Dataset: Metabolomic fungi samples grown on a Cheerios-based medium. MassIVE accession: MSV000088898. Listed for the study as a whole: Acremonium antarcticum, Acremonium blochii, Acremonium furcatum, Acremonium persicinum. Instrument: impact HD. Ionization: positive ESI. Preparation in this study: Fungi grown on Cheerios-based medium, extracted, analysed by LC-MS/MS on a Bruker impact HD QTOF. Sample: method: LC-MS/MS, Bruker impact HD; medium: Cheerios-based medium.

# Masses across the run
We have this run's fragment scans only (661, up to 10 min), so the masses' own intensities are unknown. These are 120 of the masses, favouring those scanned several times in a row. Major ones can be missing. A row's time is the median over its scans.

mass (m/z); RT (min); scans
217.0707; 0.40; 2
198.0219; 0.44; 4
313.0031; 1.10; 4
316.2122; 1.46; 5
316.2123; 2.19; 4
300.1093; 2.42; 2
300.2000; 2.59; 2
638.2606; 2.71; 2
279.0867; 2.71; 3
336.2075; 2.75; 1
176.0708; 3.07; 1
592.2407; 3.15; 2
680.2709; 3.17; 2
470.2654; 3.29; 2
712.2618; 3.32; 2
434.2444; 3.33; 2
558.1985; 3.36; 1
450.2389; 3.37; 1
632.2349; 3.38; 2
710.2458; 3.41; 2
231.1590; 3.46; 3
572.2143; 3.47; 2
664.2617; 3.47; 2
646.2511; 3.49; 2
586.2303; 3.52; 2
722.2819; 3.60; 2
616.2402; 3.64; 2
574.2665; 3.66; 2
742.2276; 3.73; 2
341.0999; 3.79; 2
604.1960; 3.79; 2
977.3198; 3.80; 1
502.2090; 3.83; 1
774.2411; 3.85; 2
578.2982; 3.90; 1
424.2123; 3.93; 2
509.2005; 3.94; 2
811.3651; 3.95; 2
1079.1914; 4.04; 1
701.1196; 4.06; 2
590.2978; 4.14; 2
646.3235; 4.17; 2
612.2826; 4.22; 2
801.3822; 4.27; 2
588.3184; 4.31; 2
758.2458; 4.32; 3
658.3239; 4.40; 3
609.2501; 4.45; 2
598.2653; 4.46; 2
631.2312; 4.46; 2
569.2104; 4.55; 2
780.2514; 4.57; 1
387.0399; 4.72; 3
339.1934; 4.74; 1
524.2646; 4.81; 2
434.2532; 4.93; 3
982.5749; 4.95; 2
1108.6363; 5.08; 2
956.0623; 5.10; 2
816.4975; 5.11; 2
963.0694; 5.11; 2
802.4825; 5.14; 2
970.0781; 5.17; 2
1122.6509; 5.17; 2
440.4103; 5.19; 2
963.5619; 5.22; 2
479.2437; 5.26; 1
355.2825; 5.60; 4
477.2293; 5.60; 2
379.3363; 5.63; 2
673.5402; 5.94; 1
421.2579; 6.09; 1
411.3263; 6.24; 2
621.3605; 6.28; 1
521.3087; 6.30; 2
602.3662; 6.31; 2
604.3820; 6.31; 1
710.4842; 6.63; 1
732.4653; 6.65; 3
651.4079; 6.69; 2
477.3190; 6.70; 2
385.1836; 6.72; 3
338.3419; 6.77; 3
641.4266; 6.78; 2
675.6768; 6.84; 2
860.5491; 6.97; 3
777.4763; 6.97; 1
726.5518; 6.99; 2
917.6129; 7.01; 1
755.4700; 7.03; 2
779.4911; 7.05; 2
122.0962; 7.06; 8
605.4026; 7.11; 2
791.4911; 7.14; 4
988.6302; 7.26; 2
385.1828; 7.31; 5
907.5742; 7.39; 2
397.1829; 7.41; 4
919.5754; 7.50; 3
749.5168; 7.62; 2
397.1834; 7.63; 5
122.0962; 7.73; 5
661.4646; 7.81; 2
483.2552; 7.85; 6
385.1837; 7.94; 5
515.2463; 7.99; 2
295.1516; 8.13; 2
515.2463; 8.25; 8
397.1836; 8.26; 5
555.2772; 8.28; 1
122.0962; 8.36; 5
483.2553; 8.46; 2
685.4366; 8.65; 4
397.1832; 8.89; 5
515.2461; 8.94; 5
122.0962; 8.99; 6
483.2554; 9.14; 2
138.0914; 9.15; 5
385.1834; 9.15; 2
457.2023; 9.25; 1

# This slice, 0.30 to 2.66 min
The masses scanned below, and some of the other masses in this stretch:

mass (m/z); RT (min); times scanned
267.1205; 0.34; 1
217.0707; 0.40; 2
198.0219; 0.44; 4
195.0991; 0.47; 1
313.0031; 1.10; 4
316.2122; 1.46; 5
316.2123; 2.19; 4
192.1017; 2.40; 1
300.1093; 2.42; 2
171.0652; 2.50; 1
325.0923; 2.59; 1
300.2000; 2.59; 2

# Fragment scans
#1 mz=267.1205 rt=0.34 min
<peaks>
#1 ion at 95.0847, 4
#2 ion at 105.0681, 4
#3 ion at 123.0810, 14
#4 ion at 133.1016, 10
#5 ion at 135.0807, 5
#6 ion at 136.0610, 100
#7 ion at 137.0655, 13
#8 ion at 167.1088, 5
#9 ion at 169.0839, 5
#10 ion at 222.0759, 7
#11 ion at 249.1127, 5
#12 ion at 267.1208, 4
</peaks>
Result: Ion formula probably C10H15N6O3+. This scan alone may not settle the call. Confidence 0.71.
Assigned peaks: 136.0610 C5H6N5+ | 267.1208 C10H15N6O3+ (precursor)
Possible structures for C10H14N6O3 [M+H]+ (probability): 2-(aminomethyl)-5-(6-aminopurin-9-yl)oxolane-3,4-diol, NCC1OC(n2cnc3c(N)ncnc32)C(O)C1O: 0.06 | 2'-Amino-2'-deoxyadenosine, Nc1ncnc2c1ncn2C1OC(CO)C(O)C1N: 0.04 | none of these: 0.90

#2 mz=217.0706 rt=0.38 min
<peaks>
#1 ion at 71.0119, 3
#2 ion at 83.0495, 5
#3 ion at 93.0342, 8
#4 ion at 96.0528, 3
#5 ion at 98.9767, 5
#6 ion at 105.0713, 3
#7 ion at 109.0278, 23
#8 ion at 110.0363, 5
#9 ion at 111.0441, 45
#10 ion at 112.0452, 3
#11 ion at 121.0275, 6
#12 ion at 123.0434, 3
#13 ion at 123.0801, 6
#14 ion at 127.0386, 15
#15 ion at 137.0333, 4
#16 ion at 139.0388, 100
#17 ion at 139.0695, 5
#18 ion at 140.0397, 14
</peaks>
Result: Composition C9H13O6+; not identified further. Confidence 0.99.
Assigned peaks: 83.0495 C5H7O+ | 93.0342 C6H5O+ | 109.0278 C6H5O2+ | 111.0441 C6H7O2+ | 121.0275 C7H5O2+ | 127.0386 C6H7O3+ (loss of C3H6O3) | 139.0388 C7H7O3+ (loss of C2H6O3)

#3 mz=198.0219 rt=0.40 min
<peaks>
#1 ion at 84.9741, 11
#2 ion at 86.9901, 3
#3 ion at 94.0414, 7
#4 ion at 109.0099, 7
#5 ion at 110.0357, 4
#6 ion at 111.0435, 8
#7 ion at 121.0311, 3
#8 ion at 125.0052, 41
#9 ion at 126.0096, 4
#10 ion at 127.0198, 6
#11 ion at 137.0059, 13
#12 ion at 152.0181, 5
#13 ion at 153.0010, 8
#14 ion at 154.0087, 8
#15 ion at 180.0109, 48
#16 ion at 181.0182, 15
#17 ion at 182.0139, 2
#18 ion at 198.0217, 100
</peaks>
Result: Likely formula C8H7NO3S ([M+H]+, ion C8H8NO3S+). Confidence 0.83.
Assigned peaks: 84.9741 C3HOS+ | 86.9901 C3H3OS+ | 109.0099 C6H5S+ (loss of C2H3NO3) | 111.0435 C6H7O2+ (loss of C2HNOS) | 125.0052 C6H5OS+ (loss of C2H3NO2) | 137.0059 C7H5OS+ (loss of CH3NO2) | 153.0010 C7H5O2S+ (loss of CH3NO) | 180.0109 C8H6NO2S+ (loss of H2O) | 198.0217 C8H8NO3S+ (precursor)

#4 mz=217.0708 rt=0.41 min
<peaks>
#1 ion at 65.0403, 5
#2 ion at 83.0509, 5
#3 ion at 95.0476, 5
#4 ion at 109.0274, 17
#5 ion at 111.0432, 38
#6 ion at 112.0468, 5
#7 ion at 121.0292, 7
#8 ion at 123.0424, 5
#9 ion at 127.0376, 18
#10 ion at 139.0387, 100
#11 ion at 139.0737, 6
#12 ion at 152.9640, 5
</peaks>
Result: Composition C9H13O6+; not identified further. Confidence 0.99.
Assigned peaks: 109.0274 C6H5O2+ | 111.0432 C6H7O2+ | 121.0292 C7H5O2+ | 139.0387 C7H7O3+ (loss of C2H6O3)

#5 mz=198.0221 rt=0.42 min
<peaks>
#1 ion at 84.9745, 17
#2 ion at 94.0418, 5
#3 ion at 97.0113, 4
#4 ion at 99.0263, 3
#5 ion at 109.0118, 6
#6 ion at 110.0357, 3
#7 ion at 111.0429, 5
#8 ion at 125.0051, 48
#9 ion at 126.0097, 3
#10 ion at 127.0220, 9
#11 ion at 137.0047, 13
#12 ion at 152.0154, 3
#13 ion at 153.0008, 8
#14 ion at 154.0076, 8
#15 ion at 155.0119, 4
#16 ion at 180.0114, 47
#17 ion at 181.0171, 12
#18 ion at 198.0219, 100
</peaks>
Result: Likely formula C8H7NO3S ([M+H]+, ion C8H8NO3S+). Confidence 0.82.
Assigned peaks: 84.9745 C3HOS+ | 97.0113 C5H5S+ | 99.0263 C5H7S+ (loss of C3HNO3) | 109.0118 C6H5S+ (loss of C2H3NO3) | 111.0429 C6H7O2+ (loss of C2HNOS) | 125.0051 C6H5OS+ (loss of C2H3NO2) | 127.0220 C6H7OS+ (loss of C2HNO2) | 137.0047 C7H5OS+ (loss of CH3NO2) | 152.0154 C7H6NOS+ (loss of CH2O2) | 153.0008 C7H5O2S+ (loss of CH3NO) | 180.0114 C8H6NO2S+ (loss of H2O) | 198.0219 C8H8NO3S+ (precursor)

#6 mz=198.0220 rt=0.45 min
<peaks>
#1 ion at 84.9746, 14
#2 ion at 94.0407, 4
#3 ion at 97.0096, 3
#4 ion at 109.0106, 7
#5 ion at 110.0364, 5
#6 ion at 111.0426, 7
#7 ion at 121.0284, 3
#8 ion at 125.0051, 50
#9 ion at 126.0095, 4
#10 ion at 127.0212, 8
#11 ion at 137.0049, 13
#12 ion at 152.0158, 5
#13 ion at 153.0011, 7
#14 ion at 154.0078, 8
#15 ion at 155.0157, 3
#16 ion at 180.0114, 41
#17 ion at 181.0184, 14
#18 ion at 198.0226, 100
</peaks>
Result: Likely formula C8H7NO3S ([M+H]+, ion C8H8NO3S+). Confidence 0.82.
Assigned peaks: 84.9746 C3HOS+ | 97.0096 C5H5S+ | 109.0106 C6H5S+ (loss of C2H3NO3) | 121.0284 C7H5O2+ (loss of CH3NOS) | 125.0051 C6H5OS+ (loss of C2H3NO2) | 127.0212 C6H7OS+ (loss of C2HNO2) | 137.0049 C7H5OS+ (loss of CH3NO2) | 152.0158 C7H6NOS+ (loss of CH2O2) | 153.0011 C7H5O2S+ (loss of CH3NO) | 155.0157 C7H7O2S+ (loss of HNCO) | 180.0114 C8H6NO2S+ (loss of H2O) | 198.0226 C8H8NO3S+ (precursor)

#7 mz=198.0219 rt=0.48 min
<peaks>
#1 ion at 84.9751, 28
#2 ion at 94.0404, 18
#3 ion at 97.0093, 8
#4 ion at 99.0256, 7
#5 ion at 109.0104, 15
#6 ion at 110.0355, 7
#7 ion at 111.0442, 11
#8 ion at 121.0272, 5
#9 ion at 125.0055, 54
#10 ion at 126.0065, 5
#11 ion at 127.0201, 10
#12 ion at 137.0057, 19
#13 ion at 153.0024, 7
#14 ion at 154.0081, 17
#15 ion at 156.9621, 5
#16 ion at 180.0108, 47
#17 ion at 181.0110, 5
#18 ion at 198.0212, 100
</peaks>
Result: Likely formula C8H7NO3S ([M+H]+, ion C8H8NO3S+). Confidence 0.82.
Assigned peaks: 84.9751 C3HOS+ | 99.0256 C5H7S+ (loss of C3HNO3) | 109.0104 C6H5S+ (loss of C2H3NO3) | 111.0442 C6H7O2+ (loss of C2HNOS) | 121.0272 C7H5O2+ (loss of CH3NOS) | 125.0055 C6H5OS+ (loss of C2H3NO2) | 127.0201 C6H7OS+ (loss of C2HNO2) | 137.0057 C7H5OS+ (loss of CH3NO2) | 180.0108 C8H6NO2S+ (loss of H2O) | 198.0212 C8H8NO3S+ (precursor)

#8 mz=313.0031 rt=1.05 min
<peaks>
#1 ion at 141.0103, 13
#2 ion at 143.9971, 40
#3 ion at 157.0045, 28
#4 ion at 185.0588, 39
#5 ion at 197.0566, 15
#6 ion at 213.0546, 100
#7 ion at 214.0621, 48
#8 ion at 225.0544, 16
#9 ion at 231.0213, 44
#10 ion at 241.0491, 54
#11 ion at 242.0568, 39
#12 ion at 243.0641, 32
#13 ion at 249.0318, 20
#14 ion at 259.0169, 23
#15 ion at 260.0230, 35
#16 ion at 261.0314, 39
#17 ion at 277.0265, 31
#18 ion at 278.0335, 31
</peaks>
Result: Likely formula C14H10Cl2O4 ([M+H]+, ion C14H11Cl2O4+). Confidence 0.86.
Assigned peaks: 141.0103 C7H6ClO+ | 157.0045 C7H6ClO2+ | 185.0588 C12H9O2+ | 213.0546 C13H9O3+ (loss of CH2Cl2O) | 225.0544 C14H9O3+ | 231.0213 C13H8ClO2+ (loss of CH3ClO2) | 243.0641 C14H11O4+ (loss of Cl2) | 249.0318 C13H10ClO3+ (loss of CHClO) | 259.0169 C14H8ClO3+ | 261.0314 C14H10ClO3+ (loss of HClO) | 277.0265 C14H10ClO4+ (loss of HCl)

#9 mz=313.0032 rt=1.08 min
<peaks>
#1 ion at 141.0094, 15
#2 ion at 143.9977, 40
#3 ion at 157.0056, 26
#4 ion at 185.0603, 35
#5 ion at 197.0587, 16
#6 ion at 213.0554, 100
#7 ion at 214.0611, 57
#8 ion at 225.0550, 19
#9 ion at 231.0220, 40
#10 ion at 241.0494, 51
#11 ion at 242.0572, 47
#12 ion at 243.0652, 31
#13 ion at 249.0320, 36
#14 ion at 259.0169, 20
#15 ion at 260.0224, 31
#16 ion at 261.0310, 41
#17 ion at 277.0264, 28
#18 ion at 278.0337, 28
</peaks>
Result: Likely formula C14H10Cl2O4 ([M+H]+, ion C14H11Cl2O4+). Confidence 0.86.
Assigned peaks: 141.0094 C7H6ClO+ | 157.0056 C7H6ClO2+ | 185.0603 C12H9O2+ | 197.0587 C13H9O2+ | 213.0554 C13H9O3+ (loss of CH2Cl2O) | 225.0550 C14H9O3+ | 231.0220 C13H8ClO2+ (loss of CH3ClO2) | 243.0652 C14H11O4+ (loss of Cl2) | 249.0320 C13H10ClO3+ (loss of CHClO) | 259.0169 C14H8ClO3+ | 261.0310 C14H10ClO3+ (loss of HClO) | 277.0264 C14H10ClO4+ (loss of HCl)

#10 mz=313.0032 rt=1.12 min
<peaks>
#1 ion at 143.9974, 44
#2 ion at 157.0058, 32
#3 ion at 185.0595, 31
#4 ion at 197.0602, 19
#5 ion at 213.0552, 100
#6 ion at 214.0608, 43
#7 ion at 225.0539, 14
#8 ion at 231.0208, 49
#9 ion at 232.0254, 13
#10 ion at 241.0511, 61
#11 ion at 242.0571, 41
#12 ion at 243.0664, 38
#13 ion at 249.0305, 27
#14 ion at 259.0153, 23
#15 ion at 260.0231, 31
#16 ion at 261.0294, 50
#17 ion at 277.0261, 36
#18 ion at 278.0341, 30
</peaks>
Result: Likely formula C14H10Cl2O4 ([M+H]+, ion C14H11Cl2O4+). Confidence 0.86.
Assigned peaks: 157.0058 C7H6ClO2+ | 185.0595 C12H9O2+ | 197.0602 C13H9O2+ | 213.0552 C13H9O3+ (loss of CH2Cl2O) | 225.0539 C14H9O3+ | 231.0208 C13H8ClO2+ (loss of CH3ClO2) | 243.0664 C14H11O4+ (loss of Cl2) | 249.0305 C13H10ClO3+ (loss of CHClO) | 259.0153 C14H8ClO3+ | 261.0294 C14H10ClO3+ (loss of HClO) | 277.0261 C14H10ClO4+ (loss of HCl)

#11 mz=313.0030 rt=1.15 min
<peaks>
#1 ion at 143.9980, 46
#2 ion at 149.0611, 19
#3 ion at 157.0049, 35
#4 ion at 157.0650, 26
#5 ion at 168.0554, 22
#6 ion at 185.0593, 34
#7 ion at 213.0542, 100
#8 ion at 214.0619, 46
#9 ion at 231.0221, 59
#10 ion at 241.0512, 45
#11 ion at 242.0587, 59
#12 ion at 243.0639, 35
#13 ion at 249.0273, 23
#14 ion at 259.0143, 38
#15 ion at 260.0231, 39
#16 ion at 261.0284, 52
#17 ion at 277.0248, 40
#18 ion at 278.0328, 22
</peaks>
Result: Likely formula C14H10Cl2O4 ([M+H]+, ion C14H11Cl2O4+). Confidence 0.85.
Assigned peaks: 149.0611 C9H9O2+ | 157.0049 C7H6ClO2+ | 157.0650 C11H9O+ | 185.0593 C12H9O2+ | 213.0542 C13H9O3+ (loss of CH2Cl2O) | 231.0221 C13H8ClO2+ (loss of CH3ClO2) | 243.0639 C14H11O4+ (loss of Cl2) | 259.0143 C14H8ClO3+ | 277.0248 C14H10ClO4+ (loss of HCl)

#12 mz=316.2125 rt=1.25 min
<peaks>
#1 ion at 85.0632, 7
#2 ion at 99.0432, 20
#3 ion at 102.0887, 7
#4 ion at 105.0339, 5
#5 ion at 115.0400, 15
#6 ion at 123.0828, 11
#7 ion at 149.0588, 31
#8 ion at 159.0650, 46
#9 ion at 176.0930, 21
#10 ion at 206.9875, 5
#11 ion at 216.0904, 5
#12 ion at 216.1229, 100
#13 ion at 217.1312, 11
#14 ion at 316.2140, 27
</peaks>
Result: Tentatively COC(=O)CCC(=O)OCCN1C(C)(C)CC(O)CC1(C)C or a related isomer (C16H29NO5, [M+H]+). Confidence 0.52.
Assigned peaks: 99.0432 C5H7O2+ | 105.0339 C7H5O+ | 115.0400 C5H7O3+ | 149.0588 C9H9O2+ | 159.0650 C7H11O4+ | 176.0930 C7H14NO4+ | 216.1229 C10H18NO4+ | 316.2140 C16H30NO5+ (precursor)
Possible structures for C16H29NO5 [M+H]+ (probability): COC(=O)CCC(=O)OCCN1C(C)(C)CC(O)CC1(C)C: 0.41 | C=C(CC(=O)OC)OOCCN1C(C)(C)CC(O)CC1(C)C: 0.07 | COC(=O)CCC(=O)OCCN1C(C)(C)CCC(O)C1(C)C: 0.05 | none of these: 0.47

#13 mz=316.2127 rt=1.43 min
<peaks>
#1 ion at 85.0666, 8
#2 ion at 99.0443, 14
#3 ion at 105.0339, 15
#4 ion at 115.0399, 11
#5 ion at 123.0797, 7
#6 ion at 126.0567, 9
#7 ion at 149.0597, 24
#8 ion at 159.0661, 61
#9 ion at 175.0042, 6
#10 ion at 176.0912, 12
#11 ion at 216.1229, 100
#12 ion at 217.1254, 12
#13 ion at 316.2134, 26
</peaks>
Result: Tentatively COC(=O)CCC(=O)OCCN1C(C)(C)CC(O)CC1(C)C or a related isomer (C16H29NO5, [M+H]+). Confidence 0.52.
Assigned peaks: 99.0443 C5H7O2+ | 105.0339 C7H5O+ | 115.0399 C5H7O3+ | 123.0797 C8H11O+ | 149.0597 C9H9O2+ | 159.0661 C7H11O4+ | 176.0912 C7H14NO4+ | 216.1229 C10H18NO4+ | 316.2134 C16H30NO5+ (precursor)
Possible structures for C16H29NO5 [M+H]+ (probability): COC(=O)CCC(=O)OCCN1C(C)(C)CC(O)CC1(C)C: 0.41 | C=C(CC(=O)OC)OOCCN1C(C)(C)CC(O)CC1(C)C: 0.07 | COC(=O)CCC(=O)OCCN1C(C)(C)CCC(O)C1(C)C: 0.05 | none of these: 0.47

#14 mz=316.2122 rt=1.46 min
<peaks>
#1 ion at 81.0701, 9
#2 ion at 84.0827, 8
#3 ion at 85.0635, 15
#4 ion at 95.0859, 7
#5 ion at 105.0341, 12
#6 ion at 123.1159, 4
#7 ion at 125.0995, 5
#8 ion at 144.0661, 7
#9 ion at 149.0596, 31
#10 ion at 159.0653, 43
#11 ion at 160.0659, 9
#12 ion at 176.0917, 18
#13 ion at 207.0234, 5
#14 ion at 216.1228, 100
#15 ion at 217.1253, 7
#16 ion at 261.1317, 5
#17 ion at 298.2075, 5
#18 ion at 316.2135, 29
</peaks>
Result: Tentatively COC(=O)CCC(=O)OCCN1C(C)(C)CC(O)CC1(C)C (C16H29NO5, [M+H]+). Confidence 0.51.
Assigned peaks: 81.0701 C6H9+ | 95.0859 C7H11+ | 105.0341 C7H5O+ | 123.1159 C9H15+ | 144.0661 C6H10NO3+ | 149.0596 C9H9O2+ | 159.0653 C7H11O4+ | 176.0917 C7H14NO4+ | 216.1228 C10H18NO4+ | 316.2135 C16H30NO5+ (precursor)
Possible structures for C16H29NO5 [M+H]+ (probability): COC(=O)CCC(=O)OCCN1C(C)(C)CC(O)CC1(C)C: 0.51 | C=C(CC(=O)OC)OOCCN1C(C)(C)CC(O)CC1(C)C: 0.06 | COC(=O)CCC(=O)OCCN1C(C)(C)CCC(O)C1(C)C: 0.03 | none of these: 0.40

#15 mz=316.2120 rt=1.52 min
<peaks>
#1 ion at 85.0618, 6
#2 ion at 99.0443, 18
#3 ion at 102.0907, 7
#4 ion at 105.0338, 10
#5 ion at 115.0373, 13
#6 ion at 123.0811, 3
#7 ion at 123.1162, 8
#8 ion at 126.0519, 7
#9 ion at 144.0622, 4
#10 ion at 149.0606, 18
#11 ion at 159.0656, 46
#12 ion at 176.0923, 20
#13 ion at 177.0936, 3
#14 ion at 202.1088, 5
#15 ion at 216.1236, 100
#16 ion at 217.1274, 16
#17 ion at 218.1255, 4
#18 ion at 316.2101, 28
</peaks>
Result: Tentatively COC(=O)CCC(=O)OCCN1C(C)(C)CC(O)CC1(C)C (C16H29NO5, [M+H]+). Confidence 0.52.
Assigned peaks: 99.0443 C5H7O2+ | 102.0907 C5H12NO+ | 105.0338 C7H5O+ | 123.1162 C9H15+ | 149.0606 C9H9O2+ | 159.0656 C7H11O4+ | 176.0923 C7H14NO4+ | 202.1088 C9H16NO4+ | 216.1236 C10H18NO4+ | 316.2101 C16H30NO5+ (precursor)
Possible structures for C16H29NO5 [M+H]+ (probability): COC(=O)CCC(=O)OCCN1C(C)(C)CC(O)CC1(C)C: 0.52 | C=C(CC(=O)OC)OOCCN1C(C)(C)CC(O)CC1(C)C: 0.06 | COC(=O)CCC(=O)OCCN1C(C)(C)CCC(O)C1(C)C: 0.03 | none of these: 0.39

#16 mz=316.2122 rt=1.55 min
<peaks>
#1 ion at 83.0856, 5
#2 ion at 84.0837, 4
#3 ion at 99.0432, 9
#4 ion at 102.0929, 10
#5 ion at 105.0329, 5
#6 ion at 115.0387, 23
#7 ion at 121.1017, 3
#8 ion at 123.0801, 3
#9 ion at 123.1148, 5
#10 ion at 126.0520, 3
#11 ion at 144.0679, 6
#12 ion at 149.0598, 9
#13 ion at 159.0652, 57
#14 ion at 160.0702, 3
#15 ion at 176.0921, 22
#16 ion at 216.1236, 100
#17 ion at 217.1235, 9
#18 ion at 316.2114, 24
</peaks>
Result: Tentatively COC(=O)CCC(=O)OCCN1C(C)(C)CC(O)CC1(C)C (C16H29NO5, [M+H]+). Confidence 0.53.
Assigned peaks: 83.0856 C6H11+ | 99.0432 C5H7O2+ | 105.0329 C7H5O+ | 115.0387 C5H7O3+ | 149.0598 C9H9O2+ | 159.0652 C7H11O4+ | 176.0921 C7H14NO4+ | 216.1236 C10H18NO4+ | 217.1235 C14H17O2+ | 316.2114 C16H30NO5+ (precursor)
Possible structures for C16H29NO5 [M+H]+ (probability): COC(=O)CCC(=O)OCCN1C(C)(C)CC(O)CC1(C)C: 0.53 | C=C(CC(=O)OC)OOCCN1C(C)(C)CC(O)CC1(C)C: 0.06 | COC(=O)CCC(=O)OCCN1C(C)(C)CCC(O)C1(C)C: 0.03 | none of these: 0.38

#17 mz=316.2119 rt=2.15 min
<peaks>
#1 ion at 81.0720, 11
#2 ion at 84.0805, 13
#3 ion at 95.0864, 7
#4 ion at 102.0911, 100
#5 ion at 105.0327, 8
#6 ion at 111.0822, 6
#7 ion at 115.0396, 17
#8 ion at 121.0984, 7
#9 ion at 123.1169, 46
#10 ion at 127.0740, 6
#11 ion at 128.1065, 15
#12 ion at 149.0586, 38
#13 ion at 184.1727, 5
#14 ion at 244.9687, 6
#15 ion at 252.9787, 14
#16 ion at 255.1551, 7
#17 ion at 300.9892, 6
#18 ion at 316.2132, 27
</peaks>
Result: Likely formula C16H29NO5 ([M+H]+, ion C16H30NO5+). Confidence 0.87. Class: Fatty Acyls.
Assigned peaks: 84.0805 C5H10N+ | 95.0864 C7H11+ | 102.0911 C5H12NO+ | 105.0327 C7H5O+ | 115.0396 C5H7O3+ | 123.1169 C9H15+ | 128.1065 C7H14NO+ | 149.0586 C9H9O2+ | 316.2132 C16H30NO5+ (precursor)
Possible structures for C16H29NO5 [M+H]+ (probability): COC(=O)CCC(=O)OCCN1C(C)(C)CC(O)CC1(C)C: 0.21 | COC(=O)CCC(=O)OC1CC(C)(C)N(CCO)C(C)(C)C1 (in silico): 0.06 | none of these: 0.73

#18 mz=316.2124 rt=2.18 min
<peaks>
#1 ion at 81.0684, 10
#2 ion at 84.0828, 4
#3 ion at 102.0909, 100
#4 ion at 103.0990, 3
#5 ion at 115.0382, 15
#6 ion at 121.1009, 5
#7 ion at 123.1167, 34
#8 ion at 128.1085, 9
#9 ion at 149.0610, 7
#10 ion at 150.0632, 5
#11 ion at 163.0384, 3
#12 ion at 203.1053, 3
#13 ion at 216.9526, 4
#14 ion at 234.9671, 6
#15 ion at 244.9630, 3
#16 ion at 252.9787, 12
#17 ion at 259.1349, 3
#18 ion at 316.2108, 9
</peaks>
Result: Likely formula C16H29NO5 ([M+H]+, ion C16H30NO5+). Confidence 0.88.
Assigned peaks: 102.0909 C5H12NO+ | 115.0382 C5H7O3+ | 121.1009 C9H13+ | 123.1167 C9H15+ | 149.0610 C9H9O2+ | 316.2108 C16H30NO5+ (precursor)
Possible structures for C16H29NO5 [M+H]+ (probability): COC(=O)CCC(=O)OCCN1C(C)(C)CC(O)CC1(C)C: 0.11 | CC1(C)CC(OC(=O)CCCC(=O)O)CC(C)(C)N1CCO (in silico): 0.03 | COC(=O)CCC(=O)OC1CC(C)(C)N(CCO)C(C)(C)C1 (in silico): 0.03 | none of these: 0.83

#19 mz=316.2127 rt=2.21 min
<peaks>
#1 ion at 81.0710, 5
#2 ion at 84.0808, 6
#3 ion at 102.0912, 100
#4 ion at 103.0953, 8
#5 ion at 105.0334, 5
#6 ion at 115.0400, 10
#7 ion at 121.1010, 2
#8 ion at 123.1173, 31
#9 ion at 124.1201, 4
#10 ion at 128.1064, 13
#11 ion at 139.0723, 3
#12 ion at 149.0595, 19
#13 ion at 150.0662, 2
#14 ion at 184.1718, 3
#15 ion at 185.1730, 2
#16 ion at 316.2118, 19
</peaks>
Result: Likely formula C16H29NO5 ([M+H]+, ion C16H30NO5+). Confidence 0.90. Class: Fatty Acyls.
Assigned peaks: 81.0710 C6H9+ | 84.0808 C5H10N+ | 102.0912 C5H12NO+ | 105.0334 C7H5O+ | 115.0400 C5H7O3+ | 123.1173 C9H15+ | 128.1064 C7H14NO+ | 149.0595 C9H9O2+ | 316.2118 C16H30NO5+ (precursor)
Possible structures for C16H29NO5 [M+H]+ (probability): COC(=O)CCC(=O)OCCN1C(C)(C)CC(O)CC1(C)C: 0.11 | CC1(C)CC(OC(=O)CCCC(=O)O)CC(C)(C)N1CCO (in silico): 0.03 | COC(=O)CCC(=O)OC1CC(C)(C)N(CCO)C(C)(C)C1 (in silico): 0.03 | none of these: 0.83

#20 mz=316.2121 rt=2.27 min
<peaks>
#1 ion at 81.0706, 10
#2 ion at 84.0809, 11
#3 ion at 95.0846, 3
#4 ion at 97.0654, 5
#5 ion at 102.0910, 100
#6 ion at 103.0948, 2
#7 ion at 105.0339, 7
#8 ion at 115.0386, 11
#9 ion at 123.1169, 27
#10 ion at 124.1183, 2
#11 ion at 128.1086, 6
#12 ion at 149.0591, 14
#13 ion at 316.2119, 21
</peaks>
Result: Likely formula C16H29NO5 ([M+H]+, ion C16H30NO5+). Confidence 0.90. Class: Fatty Acyls.
Assigned peaks: 81.0706 C6H9+ | 84.0809 C5H10N+ | 97.0654 C6H9O+ | 102.0910 C5H12NO+ | 105.0339 C7H5O+ | 115.0386 C5H7O3+ | 123.1169 C9H15+ | 149.0591 C9H9O2+ | 316.2119 C16H30NO5+ (precursor)
Possible structures for C16H29NO5 [M+H]+ (probability): COC(=O)CCC(=O)OCCN1C(C)(C)CC(O)CC1(C)C: 0.11 | CC1(C)CC(OC(=O)CCCC(=O)O)CC(C)(C)N1CCO (in silico): 0.03 | COC(=O)CCC(=O)OC1CC(C)(C)N(CCO)C(C)(C)C1 (in silico): 0.03 | none of these: 0.83

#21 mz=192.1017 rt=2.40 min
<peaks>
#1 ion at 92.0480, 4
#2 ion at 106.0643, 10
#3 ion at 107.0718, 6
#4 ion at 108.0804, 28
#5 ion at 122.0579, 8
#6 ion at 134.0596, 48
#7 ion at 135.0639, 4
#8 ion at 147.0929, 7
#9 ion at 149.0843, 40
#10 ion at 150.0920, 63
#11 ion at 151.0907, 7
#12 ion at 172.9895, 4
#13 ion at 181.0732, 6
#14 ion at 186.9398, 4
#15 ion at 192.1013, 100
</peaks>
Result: Composition C11H14NO2+; not identified further. Confidence 1.00. Class: Pyridines and derivatives.
Assigned peaks: 106.0643 C7H8N+ (loss of C4H6O2) | 108.0804 C7H10N+ (loss of C4H4O2) | 134.0596 C8H8NO+ (loss of C3H6O) | 150.0920 C9H12NO+ (loss of C2H2O) | 192.1013 C11H14NO2+ (precursor)

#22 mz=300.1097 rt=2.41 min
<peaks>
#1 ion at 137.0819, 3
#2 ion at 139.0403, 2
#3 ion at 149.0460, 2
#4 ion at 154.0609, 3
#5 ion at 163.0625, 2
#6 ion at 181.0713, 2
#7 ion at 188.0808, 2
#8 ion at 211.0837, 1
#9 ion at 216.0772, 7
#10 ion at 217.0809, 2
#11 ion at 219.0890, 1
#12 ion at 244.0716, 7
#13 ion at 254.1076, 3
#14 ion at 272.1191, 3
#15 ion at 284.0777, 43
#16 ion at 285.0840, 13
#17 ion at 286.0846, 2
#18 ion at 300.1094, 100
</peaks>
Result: Likely formula C14H13N5O3 ([M+H]+, ion C14H14N5O3+). Confidence 0.79.
Assigned peaks: 137.0819 C6H9N4+ | 139.0403 C7H7O3+ | 154.0609 C6H8N3O2+ | 163.0625 C7H7N4O+ | 181.0713 C7H9N4O2+ | 216.0772 C11H10N3O2+ (loss of C3H4N2O) | 244.0716 C12H10N3O3+ (loss of C2H4N2) | 284.0777 C13H10N5O3+ (loss of CH4) | 300.1094 C14H14N5O3+ (precursor)

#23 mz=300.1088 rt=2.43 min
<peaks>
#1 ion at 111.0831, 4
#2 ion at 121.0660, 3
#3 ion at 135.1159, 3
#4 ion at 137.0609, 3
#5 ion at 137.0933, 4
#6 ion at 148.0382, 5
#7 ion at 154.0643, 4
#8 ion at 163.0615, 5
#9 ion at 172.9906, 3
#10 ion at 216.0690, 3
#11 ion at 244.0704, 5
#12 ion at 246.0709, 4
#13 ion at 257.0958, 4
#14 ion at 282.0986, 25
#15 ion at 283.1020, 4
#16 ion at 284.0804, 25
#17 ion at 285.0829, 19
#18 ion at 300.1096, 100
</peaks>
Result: Ion formula probably C14H14N5O3+.

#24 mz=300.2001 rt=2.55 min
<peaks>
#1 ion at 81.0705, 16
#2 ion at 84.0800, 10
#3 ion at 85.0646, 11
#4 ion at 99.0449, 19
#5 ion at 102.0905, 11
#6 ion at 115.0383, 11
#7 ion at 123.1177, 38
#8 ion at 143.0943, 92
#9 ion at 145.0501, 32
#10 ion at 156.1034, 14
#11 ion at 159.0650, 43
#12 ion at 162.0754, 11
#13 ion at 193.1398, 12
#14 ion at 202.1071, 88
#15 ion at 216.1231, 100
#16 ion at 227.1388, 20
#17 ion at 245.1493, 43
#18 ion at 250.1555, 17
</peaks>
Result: Ion formula probably C12H30NO7+. This spectrum alone may not be enough to confirm it. Confidence 0.61.
Assigned peaks: 81.0705 C6H9+ | 85.0646 C5H9O+ | 99.0449 C5H7O2+ | 115.0383 C5H7O3+ | 123.1177 C9H15+ | 145.0501 C6H9O4+ | 159.0650 C7H11O4+ | 162.0754 C6H12NO4+ | 202.1071 C9H16NO4+ | 216.1231 C10H18NO4+

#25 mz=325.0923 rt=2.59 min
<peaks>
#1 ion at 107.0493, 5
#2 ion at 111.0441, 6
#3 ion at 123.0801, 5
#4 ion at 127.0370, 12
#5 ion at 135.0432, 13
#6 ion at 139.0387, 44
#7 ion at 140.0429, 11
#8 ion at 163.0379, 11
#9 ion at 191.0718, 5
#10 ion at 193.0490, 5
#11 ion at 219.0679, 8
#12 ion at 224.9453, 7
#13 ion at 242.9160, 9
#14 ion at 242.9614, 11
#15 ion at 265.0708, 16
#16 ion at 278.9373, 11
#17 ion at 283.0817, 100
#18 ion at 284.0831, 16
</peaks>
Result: Likely formula C15H16O8 ([M+H]+, ion C15H17O8+). Confidence 0.72.
Assigned peaks: 107.0493 C7H7O+ | 111.0441 C6H7O2+ | 123.0801 C8H11O+ | 135.0432 C8H7O2+ | 139.0387 C7H7O3+ | 163.0379 C9H7O3+ | 191.0718 C11H11O3+ | 193.0490 C10H9O4+ | 265.0708 C13H13O6+ (loss of C2H4O2) | 283.0817 C13H15O7+ (loss of C2H2O)
Possible structures for C15H16O8 [M+H]+ (probability): CC(=O)OC1C(=O)C2Cc3c(cc(C)oc3=O)OC2C(O)C1O (in silico): 0.06 | [2-acetyloxy-4-(diacetyloxymethyl)phenyl] acetate, CC(=O)Oc1ccc(C(OC(C)=O)OC(C)=O)cc1OC(C)=O: 0.05 | none of these: 0.89

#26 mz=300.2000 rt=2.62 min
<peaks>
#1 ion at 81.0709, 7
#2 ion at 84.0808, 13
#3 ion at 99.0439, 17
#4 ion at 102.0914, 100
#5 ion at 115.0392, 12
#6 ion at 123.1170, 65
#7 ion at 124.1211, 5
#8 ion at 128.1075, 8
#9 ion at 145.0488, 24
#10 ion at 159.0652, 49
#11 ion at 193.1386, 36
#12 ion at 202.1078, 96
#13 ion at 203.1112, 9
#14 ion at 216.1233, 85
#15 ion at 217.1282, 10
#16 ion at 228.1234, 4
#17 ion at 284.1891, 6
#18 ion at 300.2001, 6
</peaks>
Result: Probably not a sample metabolite as such: magnesium adduct ion, MgC12H31NO4Na+. Confidence 0.56.

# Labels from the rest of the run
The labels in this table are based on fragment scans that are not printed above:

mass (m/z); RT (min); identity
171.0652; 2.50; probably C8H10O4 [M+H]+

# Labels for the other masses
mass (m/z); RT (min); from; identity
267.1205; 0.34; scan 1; tentatively C10H15N6O3+
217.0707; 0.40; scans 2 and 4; C9H13O6+
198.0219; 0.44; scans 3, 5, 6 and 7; probably C8H7NO3S [M+H]+
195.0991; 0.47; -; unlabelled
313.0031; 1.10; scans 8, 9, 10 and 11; probably C14H10Cl2O4 [M+H]+
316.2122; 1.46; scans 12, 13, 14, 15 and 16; tentatively COC(=O)CCC(=O)OCCN1C(C)(C)CC(O)CC1(C)C or an isomer, C16H29NO5 [M+H]+, usually a lab contaminant
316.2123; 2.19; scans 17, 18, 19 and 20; probably C16H29NO5 [M+H]+
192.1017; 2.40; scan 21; C11H14NO2+
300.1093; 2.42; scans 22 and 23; probably C14H13N5O3 [M+H]+
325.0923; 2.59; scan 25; probably C15H16O8 [M+H]+
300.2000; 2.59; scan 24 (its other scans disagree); tentatively C12H30NO7+